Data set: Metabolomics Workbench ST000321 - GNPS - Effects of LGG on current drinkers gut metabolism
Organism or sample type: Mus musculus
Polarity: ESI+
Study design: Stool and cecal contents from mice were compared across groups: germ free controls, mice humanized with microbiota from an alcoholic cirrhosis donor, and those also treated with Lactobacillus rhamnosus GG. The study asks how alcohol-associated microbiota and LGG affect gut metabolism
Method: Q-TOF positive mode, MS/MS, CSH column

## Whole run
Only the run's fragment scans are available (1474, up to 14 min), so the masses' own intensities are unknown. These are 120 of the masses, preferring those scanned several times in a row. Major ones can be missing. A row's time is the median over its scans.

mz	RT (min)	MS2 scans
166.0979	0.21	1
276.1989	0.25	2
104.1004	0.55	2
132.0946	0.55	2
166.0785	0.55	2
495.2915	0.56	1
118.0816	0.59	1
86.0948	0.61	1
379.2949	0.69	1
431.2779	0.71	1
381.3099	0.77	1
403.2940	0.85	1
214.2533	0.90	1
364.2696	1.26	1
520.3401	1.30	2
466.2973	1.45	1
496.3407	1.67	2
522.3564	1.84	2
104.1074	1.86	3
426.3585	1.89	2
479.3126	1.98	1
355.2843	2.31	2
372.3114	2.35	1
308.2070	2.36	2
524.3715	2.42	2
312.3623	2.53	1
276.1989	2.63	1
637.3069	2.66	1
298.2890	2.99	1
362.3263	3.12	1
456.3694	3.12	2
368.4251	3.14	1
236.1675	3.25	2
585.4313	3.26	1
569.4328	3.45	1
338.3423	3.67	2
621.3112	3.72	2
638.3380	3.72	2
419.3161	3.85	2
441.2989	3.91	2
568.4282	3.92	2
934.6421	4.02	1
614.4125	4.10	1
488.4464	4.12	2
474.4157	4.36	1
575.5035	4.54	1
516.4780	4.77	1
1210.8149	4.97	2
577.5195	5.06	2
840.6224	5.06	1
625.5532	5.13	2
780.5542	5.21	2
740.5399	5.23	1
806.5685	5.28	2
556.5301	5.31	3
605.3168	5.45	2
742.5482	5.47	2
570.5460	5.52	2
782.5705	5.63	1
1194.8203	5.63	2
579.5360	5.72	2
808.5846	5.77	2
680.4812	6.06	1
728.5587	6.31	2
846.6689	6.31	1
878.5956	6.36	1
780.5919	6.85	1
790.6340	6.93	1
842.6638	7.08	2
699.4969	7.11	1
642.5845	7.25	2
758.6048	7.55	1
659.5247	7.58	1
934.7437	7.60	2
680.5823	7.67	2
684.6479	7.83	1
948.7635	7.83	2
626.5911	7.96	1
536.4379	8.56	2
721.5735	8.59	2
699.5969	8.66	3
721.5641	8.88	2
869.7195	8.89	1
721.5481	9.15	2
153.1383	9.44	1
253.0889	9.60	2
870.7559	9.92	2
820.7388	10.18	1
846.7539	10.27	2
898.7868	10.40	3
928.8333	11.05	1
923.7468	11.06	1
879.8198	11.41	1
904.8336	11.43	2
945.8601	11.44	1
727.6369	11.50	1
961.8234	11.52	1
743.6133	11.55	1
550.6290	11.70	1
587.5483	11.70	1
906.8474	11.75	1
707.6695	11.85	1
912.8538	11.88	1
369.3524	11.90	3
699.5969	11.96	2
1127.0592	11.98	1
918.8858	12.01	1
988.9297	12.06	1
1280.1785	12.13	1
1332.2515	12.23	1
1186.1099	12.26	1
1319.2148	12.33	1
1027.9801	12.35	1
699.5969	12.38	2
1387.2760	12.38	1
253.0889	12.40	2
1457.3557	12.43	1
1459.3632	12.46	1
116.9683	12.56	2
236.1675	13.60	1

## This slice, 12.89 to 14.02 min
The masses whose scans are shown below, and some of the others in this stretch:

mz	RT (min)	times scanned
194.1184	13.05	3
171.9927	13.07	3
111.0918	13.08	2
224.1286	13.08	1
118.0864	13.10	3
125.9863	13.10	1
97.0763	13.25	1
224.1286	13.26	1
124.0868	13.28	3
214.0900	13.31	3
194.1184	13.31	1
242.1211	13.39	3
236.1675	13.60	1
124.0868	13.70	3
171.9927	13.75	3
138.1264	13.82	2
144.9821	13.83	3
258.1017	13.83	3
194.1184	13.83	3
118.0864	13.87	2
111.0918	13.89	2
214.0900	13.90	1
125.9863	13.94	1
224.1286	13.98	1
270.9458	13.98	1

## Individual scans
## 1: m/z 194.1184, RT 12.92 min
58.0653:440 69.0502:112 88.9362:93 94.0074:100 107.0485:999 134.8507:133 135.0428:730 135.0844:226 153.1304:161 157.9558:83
The ion is C11H16NO2+. This scan alone may not settle the call. Confidence 0.98.
Assigned peaks:
m/z 58.0653 C3H8N+
m/z 107.0485 C7H7O+
m/z 135.0428 C8H7O2+

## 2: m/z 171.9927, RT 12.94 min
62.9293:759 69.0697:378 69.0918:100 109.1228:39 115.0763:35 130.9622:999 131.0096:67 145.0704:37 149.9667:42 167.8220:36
Reads as inorganic or metal-containing ion. This scan alone may not settle the call. Confidence 0.78.

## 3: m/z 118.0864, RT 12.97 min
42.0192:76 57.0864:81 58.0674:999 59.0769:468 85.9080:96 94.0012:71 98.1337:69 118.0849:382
The ion is C5H12NO2+. Some main peaks are unassigned, so the spectrum may be mixed.

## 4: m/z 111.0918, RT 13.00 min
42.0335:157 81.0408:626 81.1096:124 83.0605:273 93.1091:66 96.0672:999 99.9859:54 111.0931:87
The ion is C6H11N2+. Confidence 1.00. Likely class: Azoles.
Assigned peaks:
m/z 42.0335 C2H4N+
m/z 83.0605 C4H7N2+

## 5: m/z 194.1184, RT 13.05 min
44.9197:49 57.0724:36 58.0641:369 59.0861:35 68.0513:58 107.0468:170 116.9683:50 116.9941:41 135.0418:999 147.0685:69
The ion is C11H16NO2+. This scan alone may not settle the call. Some main peaks are unassigned, so the spectrum may be mixed.

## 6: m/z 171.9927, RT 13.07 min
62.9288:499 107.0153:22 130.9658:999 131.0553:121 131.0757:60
Reads as inorganic or metal-containing ion. Confidence 0.65.

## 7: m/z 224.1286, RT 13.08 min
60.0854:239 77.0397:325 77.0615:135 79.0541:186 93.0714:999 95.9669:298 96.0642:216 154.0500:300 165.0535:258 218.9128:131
Best ion formula, uncertain: C12H18NO3+. Some main peaks are unassigned, so the spectrum may be mixed.

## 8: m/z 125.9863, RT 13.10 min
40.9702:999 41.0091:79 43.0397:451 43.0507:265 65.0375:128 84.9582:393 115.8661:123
Reads as inorganic or metal-containing ion. Confidence 0.80.

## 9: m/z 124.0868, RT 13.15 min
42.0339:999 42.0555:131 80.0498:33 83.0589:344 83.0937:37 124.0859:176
The ion is C6H10N3+. Confidence 0.98.
Assigned peaks:
m/z 42.0339 C2H4N+
m/z 124.0859 precursor

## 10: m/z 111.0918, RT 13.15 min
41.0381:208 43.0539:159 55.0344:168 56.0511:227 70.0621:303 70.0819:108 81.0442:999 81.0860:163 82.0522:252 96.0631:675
The ion is C6H11N2+. Some main peaks are unassigned, so the spectrum may be mixed.

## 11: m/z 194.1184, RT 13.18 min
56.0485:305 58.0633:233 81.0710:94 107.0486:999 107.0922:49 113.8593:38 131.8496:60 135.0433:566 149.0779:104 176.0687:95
Likely formula C11H15NO2 ([M+H]+, ion C11H16NO2+). Confidence 0.96.
Assigned peaks:
m/z 56.0485 C3H6N+
m/z 107.0486 C7H7O+
m/z 135.0433 C8H7O2+

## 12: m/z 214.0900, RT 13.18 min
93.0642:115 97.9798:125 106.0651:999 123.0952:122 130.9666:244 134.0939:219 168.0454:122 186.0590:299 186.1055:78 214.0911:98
Best ion formula, uncertain: C10H16NO2S+.

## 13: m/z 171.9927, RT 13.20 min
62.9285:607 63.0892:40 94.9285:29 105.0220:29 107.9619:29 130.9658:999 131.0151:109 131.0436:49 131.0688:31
Reads as inorganic or metal-containing ion. Confidence 0.65.

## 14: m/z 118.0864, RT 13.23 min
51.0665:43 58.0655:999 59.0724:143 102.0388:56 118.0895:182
The ion is C5H12NO2+. Confidence 0.99.
Assigned peaks:
m/z 58.0655 C3H8N+

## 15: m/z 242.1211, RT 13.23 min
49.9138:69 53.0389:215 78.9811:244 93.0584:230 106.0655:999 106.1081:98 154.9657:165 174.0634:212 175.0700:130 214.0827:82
Fragments with one fitting formula: 106.0655 C7H8N+, 53.0389 C4H5+. No formula scored well. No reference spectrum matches.

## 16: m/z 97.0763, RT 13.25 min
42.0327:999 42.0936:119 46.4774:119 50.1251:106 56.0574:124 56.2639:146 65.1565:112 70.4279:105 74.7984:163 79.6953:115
The ion is C5H9N2+. This scan alone may not settle the call. Some main peaks are unassigned, so the spectrum may be mixed.

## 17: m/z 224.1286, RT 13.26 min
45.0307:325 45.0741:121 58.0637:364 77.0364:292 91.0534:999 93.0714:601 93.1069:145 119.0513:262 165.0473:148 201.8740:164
The ion is C12H18NO3+. Some main peaks are unassigned, so the spectrum may be mixed.

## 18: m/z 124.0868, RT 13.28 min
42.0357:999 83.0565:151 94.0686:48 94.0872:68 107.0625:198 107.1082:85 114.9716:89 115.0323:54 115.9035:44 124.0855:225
The ion is C6H10N3+. This scan alone may not settle the call. Some main peaks are unassigned, so the spectrum may be mixed.

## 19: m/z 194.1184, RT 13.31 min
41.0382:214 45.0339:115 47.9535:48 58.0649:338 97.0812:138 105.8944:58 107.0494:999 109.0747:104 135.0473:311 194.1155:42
Likely formula C11H15NO2 ([M+H]+, ion C11H16NO2+). Confidence 0.88.
Assigned peaks:
m/z 41.0382 C3H5+
m/z 45.0339 C2H5O+
m/z 58.0649 C3H8N+
m/z 107.0494 C7H7O+
m/z 194.1155 precursor

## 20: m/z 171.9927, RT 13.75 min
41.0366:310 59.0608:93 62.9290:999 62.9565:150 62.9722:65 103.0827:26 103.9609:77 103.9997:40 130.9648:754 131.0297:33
Reads as inorganic or metal-containing ion. Confidence 0.80.

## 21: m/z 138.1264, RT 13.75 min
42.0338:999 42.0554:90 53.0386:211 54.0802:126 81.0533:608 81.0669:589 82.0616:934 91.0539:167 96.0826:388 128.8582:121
Fragments with one fitting formula: 53.0386 C4H5+, 42.0338 C2H4N+. No formula scored well. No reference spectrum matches.

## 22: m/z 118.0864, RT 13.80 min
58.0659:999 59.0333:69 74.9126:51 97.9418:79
The ion is C5H12NO2+. Confidence 0.96.
Assigned peaks:
m/z 58.0659 C3H8N+

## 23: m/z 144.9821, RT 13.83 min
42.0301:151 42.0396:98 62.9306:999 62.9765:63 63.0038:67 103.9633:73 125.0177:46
Reads as inorganic or metal-containing ion. This scan alone may not settle the call. Confidence 0.77.

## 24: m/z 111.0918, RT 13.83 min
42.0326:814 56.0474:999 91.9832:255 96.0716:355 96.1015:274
The ion is C6H11N2+. Some main peaks are unassigned, so the spectrum may be mixed.

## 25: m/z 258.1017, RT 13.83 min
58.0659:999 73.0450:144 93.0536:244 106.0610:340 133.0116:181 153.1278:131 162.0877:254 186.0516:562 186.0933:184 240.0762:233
Fragments with one fitting formula: 153.1278 C10H17O+. No formula scored well. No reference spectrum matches.

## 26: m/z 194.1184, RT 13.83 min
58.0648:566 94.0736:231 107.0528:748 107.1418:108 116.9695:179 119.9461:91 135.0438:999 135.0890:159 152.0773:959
The ion is C11H16NO2+. This scan alone may not settle the call. Some main peaks are unassigned, so the spectrum may be mixed.

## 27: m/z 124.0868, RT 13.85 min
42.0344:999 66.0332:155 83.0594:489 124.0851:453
The ion is C6H10N3+. Confidence 0.98.
Assigned peaks:
m/z 42.0344 C2H4N+
m/z 66.0332 C4H4N+
m/z 83.0594 C4H7N2+

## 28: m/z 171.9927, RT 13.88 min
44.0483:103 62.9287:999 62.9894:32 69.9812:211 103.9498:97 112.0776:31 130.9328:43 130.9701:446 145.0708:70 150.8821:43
Reads as inorganic or metal-containing ion. This scan alone may not settle the call. Confidence 0.78.

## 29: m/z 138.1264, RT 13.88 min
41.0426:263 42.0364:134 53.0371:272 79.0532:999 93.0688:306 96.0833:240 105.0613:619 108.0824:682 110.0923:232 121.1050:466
Losses from the precursor: C2H7N to 93.0688, C3H9N to 79.0532. No formula scored well. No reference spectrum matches.

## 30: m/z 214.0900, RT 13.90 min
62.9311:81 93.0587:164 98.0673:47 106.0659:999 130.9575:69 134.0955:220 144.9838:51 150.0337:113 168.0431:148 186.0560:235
Best ion formula, uncertain: C10H16NO2S+. This scan alone may not settle the call.

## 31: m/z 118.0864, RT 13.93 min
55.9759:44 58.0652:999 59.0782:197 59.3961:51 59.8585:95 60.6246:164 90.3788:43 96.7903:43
The ion is C5H12NO2+. Confidence 1.00.
Assigned peaks:
m/z 58.0652 C3H8N+

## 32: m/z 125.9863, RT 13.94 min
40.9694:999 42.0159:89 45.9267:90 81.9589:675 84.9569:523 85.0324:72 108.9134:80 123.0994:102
Reads as inorganic or metal-containing ion. Confidence 0.65.

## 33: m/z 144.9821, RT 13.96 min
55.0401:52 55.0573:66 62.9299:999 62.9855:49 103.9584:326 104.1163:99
Reads as inorganic or metal-containing ion. Confidence 0.80.

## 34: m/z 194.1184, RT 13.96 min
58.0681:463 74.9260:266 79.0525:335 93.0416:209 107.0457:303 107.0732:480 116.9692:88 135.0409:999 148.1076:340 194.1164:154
Likely formula C11H15NO2 ([M+H]+, ion C11H16NO2+). Some main peaks are unassigned, so the spectrum may be mixed.

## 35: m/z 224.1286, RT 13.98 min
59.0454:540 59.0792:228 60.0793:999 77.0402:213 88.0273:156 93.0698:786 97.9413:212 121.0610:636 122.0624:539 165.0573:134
Best ion formula, uncertain: C12H18NO3+. Some main peaks are unassigned, so the spectrum may be mixed.

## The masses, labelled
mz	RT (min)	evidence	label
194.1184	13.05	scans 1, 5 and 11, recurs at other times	probably C11H15NO2 [M+H]+ (perhaps background, or a peak's tail)
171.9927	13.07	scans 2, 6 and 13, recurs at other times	probably an inorganic or metal-containing ion (perhaps background, or a peak's tail)
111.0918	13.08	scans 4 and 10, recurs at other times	C6H11N2+ (perhaps background, or a peak's tail)
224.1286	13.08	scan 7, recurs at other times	tentatively C12H18NO3+ (the spectrum may be mixed) (perhaps background, or a peak's tail)
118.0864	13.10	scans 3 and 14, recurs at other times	probably C5H12NO2+ (the spectrum may be mixed) (perhaps background, or a peak's tail)
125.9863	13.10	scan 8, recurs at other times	probably an inorganic or metal-containing ion (perhaps background, or a peak's tail)
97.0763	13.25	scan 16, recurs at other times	probably C5H9N2+ (the spectrum may be mixed) (perhaps background, or a peak's tail)
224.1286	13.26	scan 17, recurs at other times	probably C12H18NO3+ (the spectrum may be mixed) (perhaps background, or a peak's tail)
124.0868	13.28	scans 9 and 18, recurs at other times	C6H10N3+ (perhaps background, or a peak's tail)
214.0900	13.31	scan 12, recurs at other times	tentatively C10H16NO2S+ (perhaps background, or a peak's tail)
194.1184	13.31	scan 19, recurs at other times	probably C11H15NO2 [M+H]+ (perhaps background, or a peak's tail)
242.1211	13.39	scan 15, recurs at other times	unknown (perhaps background, or a peak's tail)
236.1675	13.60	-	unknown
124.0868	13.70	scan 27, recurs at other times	C6H10N3+ (perhaps background, or a peak's tail)
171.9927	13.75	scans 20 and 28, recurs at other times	probably an inorganic or metal-containing ion (perhaps background, or a peak's tail)
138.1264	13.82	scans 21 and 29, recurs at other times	unknown (perhaps background, or a peak's tail)
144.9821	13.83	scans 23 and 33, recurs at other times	probably an inorganic or metal-containing ion (perhaps background, or a peak's tail)
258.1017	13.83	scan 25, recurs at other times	unknown (perhaps background, or a peak's tail)
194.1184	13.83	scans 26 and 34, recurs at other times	probably C11H15NO2 [M+H]+ (the spectrum may be mixed) (perhaps background, or a peak's tail)
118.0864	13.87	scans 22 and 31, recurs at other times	C5H12NO2+ (perhaps background, or a peak's tail)
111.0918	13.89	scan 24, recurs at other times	probably C6H11N2+ (the spectrum may be mixed) (perhaps background, or a peak's tail)
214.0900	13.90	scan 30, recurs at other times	tentatively C10H16NO2S+ (perhaps background, or a peak's tail)
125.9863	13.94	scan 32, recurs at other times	probably an inorganic or metal-containing ion (perhaps background, or a peak's tail)
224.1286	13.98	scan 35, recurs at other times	tentatively C12H18NO3+ (the spectrum may be mixed) (perhaps background, or a peak's tail)
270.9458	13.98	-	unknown